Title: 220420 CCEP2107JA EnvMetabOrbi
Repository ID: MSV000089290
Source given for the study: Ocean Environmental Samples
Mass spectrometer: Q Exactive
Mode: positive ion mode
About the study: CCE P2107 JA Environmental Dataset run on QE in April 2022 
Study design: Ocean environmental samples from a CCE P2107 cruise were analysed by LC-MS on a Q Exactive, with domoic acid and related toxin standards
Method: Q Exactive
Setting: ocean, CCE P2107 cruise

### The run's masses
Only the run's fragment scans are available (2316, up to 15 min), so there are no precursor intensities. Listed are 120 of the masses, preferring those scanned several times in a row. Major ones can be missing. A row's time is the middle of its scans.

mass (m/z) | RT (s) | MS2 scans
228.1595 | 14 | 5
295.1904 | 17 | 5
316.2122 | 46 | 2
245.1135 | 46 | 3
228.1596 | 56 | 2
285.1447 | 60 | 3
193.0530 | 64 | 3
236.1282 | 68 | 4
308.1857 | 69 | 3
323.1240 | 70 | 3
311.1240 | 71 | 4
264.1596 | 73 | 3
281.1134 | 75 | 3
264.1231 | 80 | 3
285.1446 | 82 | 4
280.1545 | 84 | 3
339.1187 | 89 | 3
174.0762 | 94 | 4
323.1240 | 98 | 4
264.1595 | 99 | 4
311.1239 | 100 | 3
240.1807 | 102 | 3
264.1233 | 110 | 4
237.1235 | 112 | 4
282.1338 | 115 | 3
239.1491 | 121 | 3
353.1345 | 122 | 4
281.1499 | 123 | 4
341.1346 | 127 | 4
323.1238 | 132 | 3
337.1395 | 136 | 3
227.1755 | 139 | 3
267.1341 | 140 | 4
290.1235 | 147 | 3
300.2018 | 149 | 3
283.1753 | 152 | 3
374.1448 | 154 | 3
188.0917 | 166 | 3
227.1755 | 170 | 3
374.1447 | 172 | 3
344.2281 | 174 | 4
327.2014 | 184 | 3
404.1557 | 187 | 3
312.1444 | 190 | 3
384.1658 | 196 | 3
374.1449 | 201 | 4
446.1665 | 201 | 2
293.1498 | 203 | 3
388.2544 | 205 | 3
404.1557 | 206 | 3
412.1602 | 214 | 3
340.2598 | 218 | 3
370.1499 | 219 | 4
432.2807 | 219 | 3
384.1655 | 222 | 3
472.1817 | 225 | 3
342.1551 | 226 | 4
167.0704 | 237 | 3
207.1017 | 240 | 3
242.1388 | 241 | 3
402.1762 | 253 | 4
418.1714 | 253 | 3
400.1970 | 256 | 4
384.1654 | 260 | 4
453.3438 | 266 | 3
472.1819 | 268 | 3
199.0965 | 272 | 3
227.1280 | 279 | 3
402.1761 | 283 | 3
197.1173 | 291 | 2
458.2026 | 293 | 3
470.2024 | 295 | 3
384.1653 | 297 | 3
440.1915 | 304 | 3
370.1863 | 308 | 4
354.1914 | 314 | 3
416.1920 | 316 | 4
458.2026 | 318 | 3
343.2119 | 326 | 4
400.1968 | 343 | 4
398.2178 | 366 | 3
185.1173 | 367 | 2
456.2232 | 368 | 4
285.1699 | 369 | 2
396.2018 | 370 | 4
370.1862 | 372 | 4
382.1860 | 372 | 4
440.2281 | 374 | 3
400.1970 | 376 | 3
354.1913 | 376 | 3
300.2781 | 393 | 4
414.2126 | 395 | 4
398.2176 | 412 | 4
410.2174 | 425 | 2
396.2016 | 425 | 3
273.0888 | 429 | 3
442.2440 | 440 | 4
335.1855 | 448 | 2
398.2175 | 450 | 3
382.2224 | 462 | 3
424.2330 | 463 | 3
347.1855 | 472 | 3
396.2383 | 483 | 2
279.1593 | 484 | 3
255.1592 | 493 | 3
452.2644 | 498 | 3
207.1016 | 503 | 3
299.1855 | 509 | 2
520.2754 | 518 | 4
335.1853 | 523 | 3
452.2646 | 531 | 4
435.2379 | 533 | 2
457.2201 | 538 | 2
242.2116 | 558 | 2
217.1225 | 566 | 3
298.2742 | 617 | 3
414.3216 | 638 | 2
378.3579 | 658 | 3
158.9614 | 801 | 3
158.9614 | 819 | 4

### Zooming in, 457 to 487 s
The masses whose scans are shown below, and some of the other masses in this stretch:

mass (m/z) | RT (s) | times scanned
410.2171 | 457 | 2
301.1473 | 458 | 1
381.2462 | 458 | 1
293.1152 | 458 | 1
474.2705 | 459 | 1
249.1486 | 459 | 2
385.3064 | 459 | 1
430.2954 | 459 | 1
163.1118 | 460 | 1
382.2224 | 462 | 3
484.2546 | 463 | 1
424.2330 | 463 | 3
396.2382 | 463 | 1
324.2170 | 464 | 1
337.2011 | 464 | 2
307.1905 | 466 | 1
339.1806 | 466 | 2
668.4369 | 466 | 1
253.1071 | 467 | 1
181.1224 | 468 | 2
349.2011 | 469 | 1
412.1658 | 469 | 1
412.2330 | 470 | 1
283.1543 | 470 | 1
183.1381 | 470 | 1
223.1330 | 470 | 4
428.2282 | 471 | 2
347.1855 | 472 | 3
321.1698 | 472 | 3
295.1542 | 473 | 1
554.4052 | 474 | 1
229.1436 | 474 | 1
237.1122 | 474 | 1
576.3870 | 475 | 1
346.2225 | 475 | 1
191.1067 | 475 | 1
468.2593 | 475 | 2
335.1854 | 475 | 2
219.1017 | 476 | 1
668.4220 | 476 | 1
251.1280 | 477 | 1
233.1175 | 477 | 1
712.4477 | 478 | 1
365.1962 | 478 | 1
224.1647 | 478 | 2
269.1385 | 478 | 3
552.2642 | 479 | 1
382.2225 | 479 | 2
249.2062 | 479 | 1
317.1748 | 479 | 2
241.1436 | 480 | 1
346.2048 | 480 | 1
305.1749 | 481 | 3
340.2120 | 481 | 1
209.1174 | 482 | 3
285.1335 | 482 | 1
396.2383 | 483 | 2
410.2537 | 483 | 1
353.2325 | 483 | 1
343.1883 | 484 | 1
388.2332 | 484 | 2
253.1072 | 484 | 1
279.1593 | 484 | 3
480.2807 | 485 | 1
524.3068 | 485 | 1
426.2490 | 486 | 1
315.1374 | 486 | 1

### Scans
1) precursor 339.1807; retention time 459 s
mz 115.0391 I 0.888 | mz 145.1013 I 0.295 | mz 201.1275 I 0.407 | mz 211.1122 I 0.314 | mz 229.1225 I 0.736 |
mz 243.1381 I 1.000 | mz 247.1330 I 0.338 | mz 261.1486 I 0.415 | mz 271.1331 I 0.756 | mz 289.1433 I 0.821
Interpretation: Ion formula C18H27O6+; adduct and structure open.
Annotated peaks:
  115.0391 C5H7O3+
  145.1013 C11H13+
  201.1275 C14H17O+
  211.1122 C15H15O+
  229.1225 C15H17O2+
  243.1381 C16H19O2+
  247.1330 C15H19O3+ (loss of C3H8O3)
  261.1486 C16H21O3+ (loss of C2H6O3)
  271.1331 C17H19O3+
  289.1433 C17H21O4+

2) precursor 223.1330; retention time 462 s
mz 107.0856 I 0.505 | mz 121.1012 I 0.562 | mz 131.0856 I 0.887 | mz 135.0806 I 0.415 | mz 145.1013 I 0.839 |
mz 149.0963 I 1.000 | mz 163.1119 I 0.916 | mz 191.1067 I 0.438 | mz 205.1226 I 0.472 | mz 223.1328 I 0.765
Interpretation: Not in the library, but it fragments like Methyl jasmonate (CCC=CCC1C(=O)CCC1CC(=O)OC) offset by -2.0157 = -H2. Ion C13H19O3+, neutral C13H18O3. The scaffold is a hypothesis.
Annotated peaks:
  107.0856 C8H11+
  121.1012 C9H13+
  131.0856 C10H11+ (loss of C3H8O3)
  145.1013 C11H13+ (loss of C2H6O3)
  149.0963 C10H13O+ (loss of C3H6O2)
  163.1119 C11H15O+ (loss of C2H4O2)
  191.1067 C12H15O2+ (loss of CH4O)
  205.1226 C13H17O2+ (loss of H2O)
  223.1328 C13H19O3+ (precursor)

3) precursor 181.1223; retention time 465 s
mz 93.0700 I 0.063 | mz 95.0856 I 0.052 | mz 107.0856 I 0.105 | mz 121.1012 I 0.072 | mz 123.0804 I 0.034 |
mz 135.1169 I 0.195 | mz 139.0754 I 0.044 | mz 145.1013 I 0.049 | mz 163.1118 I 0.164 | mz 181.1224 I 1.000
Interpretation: Dihydroactinidiolide, C11H16O2, [M+H]+, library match (level 2). SMILES CC1(C)CCCC2(C)OC(=O)C=C12 A positional isomer or stereoisomer could give the same spectrum. (Organoheterocyclic compounds / Benzofurans).
Annotated peaks:
  93.0700 C7H9+ (loss of C4H8O2)
  95.0856 C7H11+ (loss of C4H6O2)
  107.0856 C8H11+ (loss of C3H6O2)
  121.1012 C9H13+ (loss of C2H4O2)
  123.0804 C8H11O+ (loss of C3H6O)
  135.1169 C10H15+ (loss of CH2O2)
  139.0754 C8H11O2+ (loss of C3H6)
  145.1013 C11H13+ (loss of 2 H2O)
  163.1118 C11H15O+ (loss of H2O)
  181.1224 C11H17O2+ (precursor)

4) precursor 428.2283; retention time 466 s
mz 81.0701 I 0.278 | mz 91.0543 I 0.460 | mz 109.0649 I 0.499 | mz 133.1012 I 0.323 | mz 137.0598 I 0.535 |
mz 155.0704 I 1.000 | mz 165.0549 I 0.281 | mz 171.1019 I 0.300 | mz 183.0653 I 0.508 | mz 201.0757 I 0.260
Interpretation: C21H34NO8+; most likely C21H30O8 as [M+NH4]+. No structure assigned.
Annotated peaks:
  81.0701 C6H9+
  91.0543 C7H7+
  109.0649 C7H9O+
  133.1012 C10H13+
  137.0598 C8H9O2+
  155.0704 C8H11O3+
  165.0549 C9H9O3+
  171.1019 C9H15O3+
  183.0653 C9H11O4+
  201.0757 C9H13O5+

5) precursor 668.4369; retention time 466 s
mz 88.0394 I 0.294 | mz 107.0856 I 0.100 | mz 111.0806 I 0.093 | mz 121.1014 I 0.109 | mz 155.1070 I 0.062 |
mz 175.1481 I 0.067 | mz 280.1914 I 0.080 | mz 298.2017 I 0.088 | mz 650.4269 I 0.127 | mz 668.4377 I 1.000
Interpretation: Ion formula C36H62NO10+; adduct and structure open.
Annotated peaks:
  88.0394 C3H6NO2+
  107.0856 C8H11+
  111.0806 C7H11O+
  121.1014 C9H13+
  155.1070 C9H15O2+
  175.1481 C13H19+
  280.1914 C16H26NO3+
  298.2017 C16H28NO4+
  650.4269 C36H60NO9+ (loss of H2O)
  668.4377 C36H62NO10+ (precursor)

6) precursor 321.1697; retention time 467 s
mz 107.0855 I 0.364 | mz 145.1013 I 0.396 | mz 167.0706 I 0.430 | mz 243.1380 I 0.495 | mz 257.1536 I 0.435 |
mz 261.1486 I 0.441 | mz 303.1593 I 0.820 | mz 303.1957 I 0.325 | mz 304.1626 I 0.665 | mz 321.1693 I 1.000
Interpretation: C18H25O5+; most likely C18H24O5 as [M+H]+. No structure assigned.
Annotated peaks:
  107.0855 C8H11+
  145.1013 C11H13+
  167.0706 C9H11O3+
  243.1380 C16H19O2+ (loss of C2H6O3)
  257.1536 C17H21O2+ (loss of CH2O2 + H2O)
  261.1486 C16H21O3+ (loss of C2H4O2)
  303.1593 C18H23O4+ (loss of H2O)
  321.1693 C18H25O5+ (precursor)

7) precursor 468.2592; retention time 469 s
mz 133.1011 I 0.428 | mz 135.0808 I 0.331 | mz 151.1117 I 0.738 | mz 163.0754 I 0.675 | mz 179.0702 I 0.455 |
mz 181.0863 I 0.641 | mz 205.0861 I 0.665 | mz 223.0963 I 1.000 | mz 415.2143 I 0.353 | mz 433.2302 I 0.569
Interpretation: C24H38NO8+; most likely C24H34O8 as [M+NH4]+. No structure assigned.
Annotated peaks:
  133.1011 C10H13+
  135.0808 C9H11O+
  151.1117 C10H15O+
  163.0754 C10H11O2+
  179.0702 C10H11O3+
  181.0863 C10H13O3+
  205.0861 C12H13O3+
  223.0963 C12H15O4+

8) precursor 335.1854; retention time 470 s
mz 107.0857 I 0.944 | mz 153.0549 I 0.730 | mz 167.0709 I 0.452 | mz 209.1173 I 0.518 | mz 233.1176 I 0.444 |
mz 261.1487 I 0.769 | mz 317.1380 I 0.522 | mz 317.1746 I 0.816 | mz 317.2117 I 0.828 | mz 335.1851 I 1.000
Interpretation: Ion formula C19H27O5+; adduct and structure open.
Annotated peaks:
  107.0857 C8H11+
  153.0549 C8H9O3+
  167.0709 C9H11O3+
  209.1173 C12H17O3+
  233.1176 C14H17O3+
  261.1487 C16H21O3+ (loss of C3H6O2)
  317.1746 C19H25O4+ (loss of H2O)
  335.1851 C19H27O5+ (precursor)

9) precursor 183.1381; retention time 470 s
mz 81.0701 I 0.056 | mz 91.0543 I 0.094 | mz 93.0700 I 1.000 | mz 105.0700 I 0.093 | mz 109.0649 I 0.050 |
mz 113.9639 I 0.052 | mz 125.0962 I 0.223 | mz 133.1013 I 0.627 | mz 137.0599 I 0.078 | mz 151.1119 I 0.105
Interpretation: Ion formula C11H19O2+; adduct and structure open.
Annotated peaks:
  81.0701 C6H9+
  91.0543 C7H7+
  93.0700 C7H9+ (loss of C4H10O2)
  105.0700 C8H9+
  109.0649 C7H9O+ (loss of C4H10O)
  125.0962 C8H13O+ (loss of C3H6O)
  133.1013 C10H13+
  151.1119 C10H15O+ (loss of CH4O)

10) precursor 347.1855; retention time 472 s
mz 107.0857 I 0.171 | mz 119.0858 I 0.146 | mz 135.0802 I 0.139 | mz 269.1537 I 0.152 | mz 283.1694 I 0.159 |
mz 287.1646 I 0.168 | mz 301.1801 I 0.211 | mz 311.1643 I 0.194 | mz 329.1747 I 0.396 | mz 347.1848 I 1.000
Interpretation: Ion formula C20H27O5+; adduct and structure open.
Annotated peaks:
  107.0857 C8H11+
  119.0858 C9H11+
  135.0802 C9H11O+
  269.1537 C18H21O2+ (loss of C2H6O3)
  283.1694 C19H23O2+ (loss of CH2O2 + H2O)
  287.1646 C18H23O3+ (loss of C2H4O2)
  301.1801 C19H25O3+ (loss of CH2O2)
  311.1643 C20H23O3+ (loss of 2 H2O)
  329.1747 C20H25O4+ (loss of H2O)
  347.1848 C20H27O5+ (precursor)

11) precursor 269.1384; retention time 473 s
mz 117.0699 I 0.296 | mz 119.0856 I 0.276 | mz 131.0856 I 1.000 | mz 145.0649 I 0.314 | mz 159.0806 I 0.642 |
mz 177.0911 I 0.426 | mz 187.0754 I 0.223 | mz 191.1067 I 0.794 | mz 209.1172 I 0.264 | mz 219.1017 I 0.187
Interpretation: Ion formula C14H21O5+; adduct and structure open.
Annotated peaks:
  117.0699 C9H9+
  119.0856 C9H11+
  131.0856 C10H11+
  145.0649 C10H9O+
  159.0806 C11H11O+
  177.0911 C11H13O2+ (loss of C3H8O3)
  187.0754 C12H11O2+
  191.1067 C12H15O2+ (loss of C2H6O3)
  209.1172 C12H17O3+ (loss of C2H4O2)
  219.1017 C13H15O3+

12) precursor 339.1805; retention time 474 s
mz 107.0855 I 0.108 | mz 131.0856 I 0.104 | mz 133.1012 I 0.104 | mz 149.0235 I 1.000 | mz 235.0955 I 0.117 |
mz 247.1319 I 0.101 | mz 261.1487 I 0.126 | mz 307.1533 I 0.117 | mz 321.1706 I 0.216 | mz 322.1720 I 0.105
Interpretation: C18H27O6+; most likely C18H26O6 as [M+H]+. No structure assigned.
Annotated peaks:
  107.0855 C8H11+
  131.0856 C10H11+
  133.1012 C10H13+
  149.0235 C8H5O3+
  261.1487 C16H21O3+ (loss of C2H6O3)
  321.1706 C18H25O5+ (loss of H2O)

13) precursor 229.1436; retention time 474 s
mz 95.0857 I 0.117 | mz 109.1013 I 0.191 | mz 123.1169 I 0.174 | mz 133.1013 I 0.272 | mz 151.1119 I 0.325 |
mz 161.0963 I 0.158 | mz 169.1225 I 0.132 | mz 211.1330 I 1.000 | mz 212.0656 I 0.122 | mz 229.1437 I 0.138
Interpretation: C12H21O4+; most likely C12H20O4 as [M+H]+. No structure assigned.
Annotated peaks:
  95.0857 C7H11+
  109.1013 C8H13+
  123.1169 C9H15+
  133.1013 C10H13+
  151.1119 C10H15O+ (loss of C2H6O3)
  161.0963 C11H13O+
  169.1225 C10H17O2+ (loss of C2H4O2)
  211.1330 C12H19O3+ (loss of H2O)
  229.1437 C12H21O4+ (precursor)

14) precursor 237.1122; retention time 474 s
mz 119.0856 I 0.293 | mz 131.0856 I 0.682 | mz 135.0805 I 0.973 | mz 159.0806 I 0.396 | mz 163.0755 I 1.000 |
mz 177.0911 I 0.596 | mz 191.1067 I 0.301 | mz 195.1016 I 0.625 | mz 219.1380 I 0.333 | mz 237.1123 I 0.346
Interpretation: Ion formula C13H17O4+; adduct and structure open.
Annotated peaks:
  119.0856 C9H11+
  131.0856 C10H11+
  135.0805 C9H11O+
  159.0806 C11H11O+ (loss of C2H6O3)
  163.0755 C10H11O2+ (loss of C3H6O2)
  177.0911 C11H13O2+ (loss of C2H4O2)
  191.1067 C12H15O2+ (loss of CH2O2)
  195.1016 C11H15O3+ (loss of C2H2O)
  237.1123 C13H17O4+ (precursor)

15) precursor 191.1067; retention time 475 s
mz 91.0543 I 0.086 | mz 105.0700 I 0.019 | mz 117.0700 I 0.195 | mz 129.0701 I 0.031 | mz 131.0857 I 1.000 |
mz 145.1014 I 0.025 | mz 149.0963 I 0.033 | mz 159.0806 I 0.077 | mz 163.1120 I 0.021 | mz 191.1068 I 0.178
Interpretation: Ion formula C12H15O2+; adduct and structure open.
Annotated peaks:
  91.0543 C7H7+
  117.0700 C9H9+ (loss of C3H6O2)
  131.0857 C10H11+ (loss of C2H4O2)
  159.0806 C11H11O+ (loss of CH4O)
  191.1068 C12H15O2+ (precursor)

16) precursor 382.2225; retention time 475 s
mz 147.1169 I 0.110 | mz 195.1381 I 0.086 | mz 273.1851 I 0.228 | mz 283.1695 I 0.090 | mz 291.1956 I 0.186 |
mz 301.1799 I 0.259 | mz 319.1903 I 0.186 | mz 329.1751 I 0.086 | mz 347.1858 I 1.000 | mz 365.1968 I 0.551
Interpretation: C20H32NO6+; most likely C20H28O6 as [M+NH4]+. No structure assigned.
Annotated peaks:
  147.1169 C11H15+
  195.1381 C12H19O2+
  273.1851 C18H25O2+
  283.1695 C19H23O2+
  291.1956 C18H27O3+ (loss of C2H5NO3)
  301.1799 C19H25O3+
  319.1903 C19H27O4+ (loss of CH5NO2)
  329.1751 C20H25O4+ (loss of 2 H2O + NH3)
  347.1858 C20H27O5+ (loss of H2O + NH3)
  365.1968 C20H29O6+ (loss of NH3)

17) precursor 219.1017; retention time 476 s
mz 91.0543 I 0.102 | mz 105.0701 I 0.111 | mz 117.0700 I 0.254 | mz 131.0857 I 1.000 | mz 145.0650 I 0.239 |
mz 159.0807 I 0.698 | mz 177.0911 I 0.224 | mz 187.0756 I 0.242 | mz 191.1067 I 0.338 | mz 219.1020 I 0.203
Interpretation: Ion formula C13H15O3+; adduct and structure open.
Annotated peaks:
  91.0543 C7H7+
  105.0701 C8H9+
  117.0700 C9H9+
  131.0857 C10H11+ (loss of C3H4O3)
  145.0650 C10H9O+ (loss of C3H6O2)
  159.0807 C11H11O+ (loss of C2H4O2)
  177.0911 C11H13O2+ (loss of C2H2O)
  187.0756 C12H11O2+ (loss of CH4O)
  191.1067 C12H15O2+ (loss of CO)
  219.1020 C13H15O3+ (precursor)

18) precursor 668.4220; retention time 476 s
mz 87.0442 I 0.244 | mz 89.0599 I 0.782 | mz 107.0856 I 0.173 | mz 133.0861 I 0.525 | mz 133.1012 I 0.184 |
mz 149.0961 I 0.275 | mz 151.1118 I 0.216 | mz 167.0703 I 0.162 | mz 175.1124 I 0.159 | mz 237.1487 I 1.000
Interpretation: C32H62NO13+; most likely C32H58O13 as [M+NH4]+. No structure assigned.
Annotated peaks:
  87.0442 C4H7O2+
  89.0599 C4H9O2+
  107.0856 C8H11+
  133.0861 C6H13O3+
  133.1012 C10H13+
  149.0961 C10H13O+
  151.1118 C10H15O+
  167.0703 C9H11O3+
  175.1124 C12H15O+
  237.1487 C14H21O3+

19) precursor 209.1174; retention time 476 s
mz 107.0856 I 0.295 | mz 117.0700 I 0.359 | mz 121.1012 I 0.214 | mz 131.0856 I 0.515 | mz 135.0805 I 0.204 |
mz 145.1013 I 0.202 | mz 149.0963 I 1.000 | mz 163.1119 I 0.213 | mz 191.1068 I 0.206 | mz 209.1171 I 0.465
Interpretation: Ion formula C12H17O3+; adduct and structure open.
Annotated peaks:
  107.0856 C8H11+
  117.0700 C9H9+ (loss of C3H8O3)
  121.1012 C9H13+ (loss of C3H4O3)
  131.0856 C10H11+ (loss of C2H6O3)
  135.0805 C9H11O+ (loss of C3H6O2)
  145.1013 C11H13+ (loss of CH2O2 + H2O)
  149.0963 C10H13O+ (loss of C2H4O2)
  163.1119 C11H15O+ (loss of CH2O2)
  191.1068 C12H15O2+ (loss of H2O)
  209.1171 C12H17O3+ (precursor)

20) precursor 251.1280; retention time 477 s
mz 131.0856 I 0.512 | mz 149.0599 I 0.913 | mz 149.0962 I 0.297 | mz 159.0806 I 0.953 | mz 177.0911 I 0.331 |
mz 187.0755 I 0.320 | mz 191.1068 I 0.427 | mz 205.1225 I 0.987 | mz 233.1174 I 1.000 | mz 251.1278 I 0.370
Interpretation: Ion formula C14H19O4+; adduct and structure open. May be an in-source fragment.
Annotated peaks:
  131.0856 C10H11+
  149.0599 C9H9O2+
  149.0962 C10H13O+
  159.0806 C11H11O+ (loss of C3H8O3)
  177.0911 C11H13O2+ (loss of C3H6O2)
  187.0755 C12H11O2+
  191.1068 C12H15O2+ (loss of C2H4O2)
  205.1225 C13H17O2+ (loss of CH2O2)
  233.1174 C14H17O3+ (loss of H2O)
  251.1278 C14H19O4+ (precursor)

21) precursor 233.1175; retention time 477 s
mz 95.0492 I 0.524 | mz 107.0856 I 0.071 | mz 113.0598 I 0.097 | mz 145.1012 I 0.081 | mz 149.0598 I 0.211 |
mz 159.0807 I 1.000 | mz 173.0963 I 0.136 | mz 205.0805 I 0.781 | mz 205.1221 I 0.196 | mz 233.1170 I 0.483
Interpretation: Ion formula C14H17O3+; adduct and structure open.
Annotated peaks:
  95.0492 C6H7O+
  107.0856 C8H11+
  113.0598 C6H9O2+
  145.1012 C11H13+ (loss of C3H4O3)
  149.0598 C9H9O2+ (loss of C5H8O)
  159.0807 C11H11O+ (loss of C3H6O2)
  173.0963 C12H13O+ (loss of C2H4O2)
  205.1221 C13H17O2+ (loss of CO)
  233.1170 C14H17O3+ (precursor)

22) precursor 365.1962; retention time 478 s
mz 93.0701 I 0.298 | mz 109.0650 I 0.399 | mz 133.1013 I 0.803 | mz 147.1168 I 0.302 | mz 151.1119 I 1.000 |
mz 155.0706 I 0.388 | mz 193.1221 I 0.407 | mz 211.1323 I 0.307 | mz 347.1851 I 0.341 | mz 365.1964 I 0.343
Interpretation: Appears at about the same time as scan 16, and the two masses fit one molecule, C20H28O6, as [M+NH4]+ there and [M+H]+ here. That would make the ion C20H29O6+.
Annotated peaks:
  93.0701 C7H9+
  109.0650 C7H9O+
  133.1013 C10H13+
  147.1168 C11H15+
  151.1119 C10H15O+
  155.0706 C8H11O3+
  193.1221 C12H17O2+
  211.1323 C12H19O3+
  347.1851 C20H27O5+ (loss of H2O)
  365.1964 C20H29O6+ (precursor)

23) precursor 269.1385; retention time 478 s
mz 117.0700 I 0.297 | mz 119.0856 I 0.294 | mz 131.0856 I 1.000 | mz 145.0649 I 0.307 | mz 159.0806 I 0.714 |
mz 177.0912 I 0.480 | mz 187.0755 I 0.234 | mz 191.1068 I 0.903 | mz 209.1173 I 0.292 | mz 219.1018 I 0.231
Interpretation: Ion formula C14H21O5+; adduct and structure open.
Annotated peaks:
  117.0700 C9H9+
  119.0856 C9H11+
  131.0856 C10H11+
  145.0649 C10H9O+
  159.0806 C11H11O+
  177.0912 C11H13O2+ (loss of C3H8O3)
  187.0755 C12H11O2+
  191.1068 C12H15O2+ (loss of C2H6O3)
  209.1173 C12H17O3+ (loss of C2H4O2)
  219.1018 C13H15O3+

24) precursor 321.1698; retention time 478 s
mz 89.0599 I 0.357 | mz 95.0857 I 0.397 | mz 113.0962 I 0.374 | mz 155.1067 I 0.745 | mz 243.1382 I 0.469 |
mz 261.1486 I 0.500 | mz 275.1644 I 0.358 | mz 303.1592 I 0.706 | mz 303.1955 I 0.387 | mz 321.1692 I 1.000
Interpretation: Ion formula C18H25O5+; adduct and structure open.
Annotated peaks:
  95.0857 C7H11+
  113.0962 C7H13O+
  155.1067 C9H15O2+
  243.1382 C16H19O2+ (loss of C2H6O3)
  261.1486 C16H21O3+ (loss of C2H4O2)
  275.1644 C17H23O3+ (loss of CH2O2)
  303.1592 C18H23O4+ (loss of H2O)
  321.1692 C18H25O5+ (precursor)

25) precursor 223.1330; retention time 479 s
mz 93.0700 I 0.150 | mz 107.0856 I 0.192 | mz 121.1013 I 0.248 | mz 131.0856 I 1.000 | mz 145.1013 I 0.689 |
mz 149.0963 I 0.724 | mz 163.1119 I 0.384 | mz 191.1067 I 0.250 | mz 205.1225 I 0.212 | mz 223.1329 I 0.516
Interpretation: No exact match. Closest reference: Methyl jasmonate, CCC=CCC1C(=O)CCC1CC(=O)OC ([M+H]+ 225.1485), shifted by -2.0157 (-H2). That gives C13H18O3 ([M+H]+). Reads as two fewer hydrogens (one more ring or double bond). The scaffold is a hypothesis.
Annotated peaks:
  93.0700 C7H9+
  107.0856 C8H11+
  121.1013 C9H13+
  131.0856 C10H11+ (loss of C3H8O3)
  145.1013 C11H13+ (loss of C2H6O3)
  149.0963 C10H13O+ (loss of C3H6O2)
  163.1119 C11H15O+ (loss of C2H4O2)
  191.1067 C12H15O2+ (loss of CH4O)
  205.1225 C13H17O2+ (loss of H2O)
  223.1329 C13H19O3+ (precursor)

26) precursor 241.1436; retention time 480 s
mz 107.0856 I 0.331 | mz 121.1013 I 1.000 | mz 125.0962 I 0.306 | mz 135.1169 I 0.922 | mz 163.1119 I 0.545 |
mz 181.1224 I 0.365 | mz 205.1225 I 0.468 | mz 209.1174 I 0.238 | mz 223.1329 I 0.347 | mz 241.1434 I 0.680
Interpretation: C13H21O4+; most likely C13H20O4 as [M+H]+. No structure assigned.
Annotated peaks:
  107.0856 C8H11+
  121.1013 C9H13+
  125.0962 C8H13O+
  135.1169 C10H15+
  163.1119 C11H15O+ (loss of C2H6O3)
  181.1224 C11H17O2+ (loss of C2H4O2)
  205.1225 C13H17O2+ (loss of 2 H2O)
  209.1174 C12H17O3+ (loss of CH4O)
  223.1329 C13H19O3+ (loss of H2O)
  241.1434 C13H21O4+ (precursor)

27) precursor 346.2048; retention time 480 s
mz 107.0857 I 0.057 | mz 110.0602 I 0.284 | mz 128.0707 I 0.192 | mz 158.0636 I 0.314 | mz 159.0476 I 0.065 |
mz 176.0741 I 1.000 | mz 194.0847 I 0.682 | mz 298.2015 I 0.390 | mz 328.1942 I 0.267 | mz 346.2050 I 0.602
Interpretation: Ion formula probably C17H32NO4S+.
Annotated peaks:
  107.0857 C8H11+
  110.0602 C6H8NO+
  128.0707 C6H10NO2+
  158.0636 C7H12NOS+
  159.0476 C7H11O2S+
  176.0741 C7H14NO2S+
  194.0847 C7H16NO3S+
  298.2015 C16H28NO4+ (loss of CH4S)
  328.1942 C17H30NO3S+ (loss of H2O)
  346.2050 C17H32NO4S+ (precursor)

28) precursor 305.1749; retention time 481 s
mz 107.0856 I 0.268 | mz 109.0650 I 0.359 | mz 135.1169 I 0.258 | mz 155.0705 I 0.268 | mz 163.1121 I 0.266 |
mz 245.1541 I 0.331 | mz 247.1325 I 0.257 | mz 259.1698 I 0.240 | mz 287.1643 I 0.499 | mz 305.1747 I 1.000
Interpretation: Ion formula C18H25O4+; adduct and structure open.
Annotated peaks:
  107.0856 C8H11+
  109.0650 C7H9O+
  135.1169 C10H15+
  155.0705 C8H11O3+
  163.1121 C11H15O+
  245.1541 C16H21O2+ (loss of C2H4O2)
  247.1325 C15H19O3+ (loss of C3H6O)
  259.1698 C17H23O2+ (loss of CH2O2)
  287.1643 C18H23O3+ (loss of H2O)
  305.1747 C18H25O4+ (precursor)

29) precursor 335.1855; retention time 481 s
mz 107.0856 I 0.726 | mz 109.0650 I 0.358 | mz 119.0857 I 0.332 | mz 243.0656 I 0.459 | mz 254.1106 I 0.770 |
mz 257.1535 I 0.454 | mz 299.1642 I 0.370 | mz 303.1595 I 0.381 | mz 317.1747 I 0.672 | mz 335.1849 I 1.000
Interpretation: Ion formula C19H27O5+; adduct and structure open.
Annotated peaks:
  107.0856 C8H11+
  109.0650 C7H9O+
  119.0857 C9H11+
  257.1535 C17H21O2+ (loss of C2H6O3)
  299.1642 C19H23O3+ (loss of 2 H2O)
  303.1595 C18H23O4+ (loss of CH4O)
  317.1747 C19H25O4+ (loss of H2O)
  335.1849 C19H27O5+ (precursor)

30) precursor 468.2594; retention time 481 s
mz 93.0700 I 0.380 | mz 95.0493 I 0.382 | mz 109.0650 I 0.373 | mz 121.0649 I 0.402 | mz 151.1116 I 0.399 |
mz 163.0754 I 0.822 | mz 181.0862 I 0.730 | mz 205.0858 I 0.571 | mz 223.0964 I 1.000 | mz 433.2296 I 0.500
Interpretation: C24H38NO8+; most likely C24H34O8 as [M+NH4]+. No structure assigned.
Annotated peaks:
  93.0700 C7H9+
  95.0493 C6H7O+
  109.0650 C7H9O+
  121.0649 C8H9O+
  151.1116 C10H15O+
  163.0754 C10H11O2+
  181.0862 C10H13O3+
  205.0858 C12H13O3+
  223.0964 C12H15O4+

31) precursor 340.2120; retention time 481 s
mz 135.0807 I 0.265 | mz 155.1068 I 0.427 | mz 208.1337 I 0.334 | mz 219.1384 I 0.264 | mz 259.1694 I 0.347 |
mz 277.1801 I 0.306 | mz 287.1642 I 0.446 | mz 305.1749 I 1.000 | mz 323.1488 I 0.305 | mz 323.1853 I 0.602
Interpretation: Ion formula C18H30NO5+; adduct and structure open.
Annotated peaks:
  135.0807 C9H11O+
  155.1068 C9H15O2+
  208.1337 C12H18NO2+
  219.1384 C14H19O2+
  259.1694 C17H23O2+
  277.1801 C17H25O3+ (loss of CH5NO2)
  287.1642 C18H23O3+ (loss of 2 H2O + NH3)
  305.1749 C18H25O4+ (loss of H2O + NH3)
  323.1853 C18H27O5+ (loss of NH3)

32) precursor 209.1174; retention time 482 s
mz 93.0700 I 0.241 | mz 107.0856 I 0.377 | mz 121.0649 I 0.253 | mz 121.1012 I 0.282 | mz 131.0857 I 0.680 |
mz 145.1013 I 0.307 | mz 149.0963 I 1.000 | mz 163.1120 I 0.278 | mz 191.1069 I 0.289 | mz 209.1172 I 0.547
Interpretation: Ion formula C12H17O3+; adduct and structure open.
Annotated peaks:
  93.0700 C7H9+
  107.0856 C8H11+
  121.0649 C8H9O+ (loss of C4H8O2)
  121.1012 C9H13+ (loss of C3H4O3)
  131.0857 C10H11+ (loss of C2H6O3)
  145.1013 C11H13+ (loss of CH2O2 + H2O)
  149.0963 C10H13O+ (loss of C2H4O2)
  163.1120 C11H15O+ (loss of CH2O2)
  191.1069 C12H15O2+ (loss of H2O)
  209.1172 C12H17O3+ (precursor)

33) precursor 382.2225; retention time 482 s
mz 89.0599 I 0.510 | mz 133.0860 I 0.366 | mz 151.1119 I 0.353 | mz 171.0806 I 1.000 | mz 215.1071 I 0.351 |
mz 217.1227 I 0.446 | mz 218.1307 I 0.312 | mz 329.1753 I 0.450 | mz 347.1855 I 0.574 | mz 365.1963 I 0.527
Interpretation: C20H32NO6+; most likely C20H28O6 as [M+NH4]+. No structure assigned.
Annotated peaks:
  89.0599 C4H9O2+
  133.0860 C6H13O3+
  151.1119 C10H15O+
  171.0806 C12H11O+
  217.1227 C14H17O2+
  218.1307 C14H18O2+•
  329.1753 C20H25O4+ (loss of 2 H2O + NH3)
  347.1855 C20H27O5+ (loss of H2O + NH3)
  365.1963 C20H29O6+ (loss of NH3)

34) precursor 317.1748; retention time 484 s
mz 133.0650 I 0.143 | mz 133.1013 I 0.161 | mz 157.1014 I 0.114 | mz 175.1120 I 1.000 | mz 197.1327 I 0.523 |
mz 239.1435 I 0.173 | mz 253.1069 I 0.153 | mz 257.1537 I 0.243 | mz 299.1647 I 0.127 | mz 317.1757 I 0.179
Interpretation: Ion formula C19H25O4+; adduct and structure open.
Annotated peaks:
  133.0650 C9H9O+
  133.1013 C10H13+
  157.1014 C12H13+
  175.1120 C12H15O+
  197.1327 C15H17+
  239.1435 C17H19O+ (loss of C2H6O3)
  257.1537 C17H21O2+ (loss of C2H4O2)
  299.1647 C19H23O3+ (loss of H2O)
  317.1757 C19H25O4+ (precursor)

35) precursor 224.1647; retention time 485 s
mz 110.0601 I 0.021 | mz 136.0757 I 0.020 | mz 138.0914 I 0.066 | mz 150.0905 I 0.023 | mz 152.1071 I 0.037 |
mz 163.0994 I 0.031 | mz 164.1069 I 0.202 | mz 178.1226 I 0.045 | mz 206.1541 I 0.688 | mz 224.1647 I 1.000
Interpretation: C13H22NO2+; most likely C13H21NO2 as [M+H]+. No structure assigned.
Annotated peaks:
  138.0914 C8H12NO+ (loss of C5H10O)
  152.1071 C9H14NO+ (loss of C4H8O)
  164.1069 C10H14NO+ (loss of C3H8O)
  178.1226 C11H16NO+ (loss of C2H6O)
  206.1541 C13H20NO+ (loss of H2O)
  224.1647 C13H22NO2+ (precursor)

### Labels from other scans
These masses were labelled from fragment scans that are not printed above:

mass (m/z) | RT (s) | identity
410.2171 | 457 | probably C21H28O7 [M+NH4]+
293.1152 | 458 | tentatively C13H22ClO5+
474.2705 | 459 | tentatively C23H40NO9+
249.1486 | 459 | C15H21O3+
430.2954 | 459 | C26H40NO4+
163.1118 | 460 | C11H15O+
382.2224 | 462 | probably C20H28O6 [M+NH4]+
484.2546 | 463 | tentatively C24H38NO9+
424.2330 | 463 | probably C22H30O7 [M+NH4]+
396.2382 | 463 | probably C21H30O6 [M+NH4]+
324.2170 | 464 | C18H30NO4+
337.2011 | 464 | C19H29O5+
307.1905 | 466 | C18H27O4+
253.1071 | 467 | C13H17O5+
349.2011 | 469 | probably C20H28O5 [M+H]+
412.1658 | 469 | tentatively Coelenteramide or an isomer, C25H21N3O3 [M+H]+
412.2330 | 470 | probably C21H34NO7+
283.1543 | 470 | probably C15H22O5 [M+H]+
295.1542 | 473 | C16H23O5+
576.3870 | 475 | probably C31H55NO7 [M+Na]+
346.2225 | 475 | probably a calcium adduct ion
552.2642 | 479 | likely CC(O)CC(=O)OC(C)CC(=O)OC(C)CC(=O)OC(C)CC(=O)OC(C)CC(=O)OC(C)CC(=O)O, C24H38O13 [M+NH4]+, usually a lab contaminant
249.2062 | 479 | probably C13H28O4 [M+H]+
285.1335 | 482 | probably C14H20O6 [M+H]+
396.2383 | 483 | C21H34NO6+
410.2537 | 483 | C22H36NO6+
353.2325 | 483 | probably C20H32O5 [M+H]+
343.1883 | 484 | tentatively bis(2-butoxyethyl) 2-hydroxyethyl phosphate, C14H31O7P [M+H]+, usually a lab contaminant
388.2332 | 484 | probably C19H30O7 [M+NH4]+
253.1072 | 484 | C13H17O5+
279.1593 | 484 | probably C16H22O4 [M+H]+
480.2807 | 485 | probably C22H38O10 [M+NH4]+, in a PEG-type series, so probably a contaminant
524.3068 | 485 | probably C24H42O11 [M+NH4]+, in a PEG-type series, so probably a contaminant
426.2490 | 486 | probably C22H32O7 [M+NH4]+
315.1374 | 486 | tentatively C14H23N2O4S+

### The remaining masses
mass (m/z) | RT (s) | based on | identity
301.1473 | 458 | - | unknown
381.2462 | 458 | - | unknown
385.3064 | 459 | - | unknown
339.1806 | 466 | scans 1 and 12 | probably C18H26O6 [M+H]+
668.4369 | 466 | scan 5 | C36H62NO10+
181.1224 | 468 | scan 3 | putatively Dihydroactinidiolide, C11H16O2 [M+H]+
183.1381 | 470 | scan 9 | C11H19O2+
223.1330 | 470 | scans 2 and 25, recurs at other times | probably C13H18O3 [M+H]+ (perhaps background, or a peak's tail)
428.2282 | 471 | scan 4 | probably C21H30O8 [M+NH4]+
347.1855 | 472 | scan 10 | C20H27O5+
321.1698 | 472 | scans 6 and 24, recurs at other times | probably C18H24O5 [M+H]+ (perhaps background, or a peak's tail)
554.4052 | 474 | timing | probably [M+H]+ of the molecule that gives 576.3870 (C31H55NO7)
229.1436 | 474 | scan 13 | probably C12H20O4 [M+H]+
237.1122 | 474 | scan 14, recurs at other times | C13H17O4+ (perhaps background, or a peak's tail)
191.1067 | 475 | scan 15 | C12H15O2+
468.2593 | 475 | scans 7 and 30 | probably C24H34O8 [M+NH4]+
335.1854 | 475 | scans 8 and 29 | C19H27O5+
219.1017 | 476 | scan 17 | C13H15O3+
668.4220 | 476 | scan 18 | probably C32H58O13 [M+NH4]+
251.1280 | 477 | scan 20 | C14H19O4+
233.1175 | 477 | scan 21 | C14H17O3+
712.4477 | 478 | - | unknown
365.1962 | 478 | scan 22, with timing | probably [M+H]+ of the molecule that gives 382.2225 (C20H28O6)
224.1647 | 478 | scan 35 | probably C13H21NO2 [M+H]+
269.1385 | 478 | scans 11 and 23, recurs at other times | C14H21O5+ (perhaps background, or a peak's tail)
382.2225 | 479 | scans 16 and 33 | probably C20H28O6 [M+NH4]+
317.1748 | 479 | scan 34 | C19H25O4+
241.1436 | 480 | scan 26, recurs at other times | probably C13H20O4 [M+H]+ (perhaps background, or a peak's tail)
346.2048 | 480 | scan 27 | tentatively C17H32NO4S+
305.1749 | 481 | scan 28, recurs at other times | C18H25O4+ (perhaps background, or a peak's tail)
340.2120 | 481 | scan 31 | C18H30NO5+
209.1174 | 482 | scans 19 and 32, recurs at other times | C12H17O3+ (perhaps background, or a peak's tail)

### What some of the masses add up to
- At 475 s, 2 masses probably come from one molecule, C31H55NO7: 576.3870 [M+Na]+ and 554.4052 [M+H]+.
- At 479 s, 2 masses probably come from one molecule, C20H28O6: 382.2225 [M+NH4]+ and 365.1962 [M+H]+.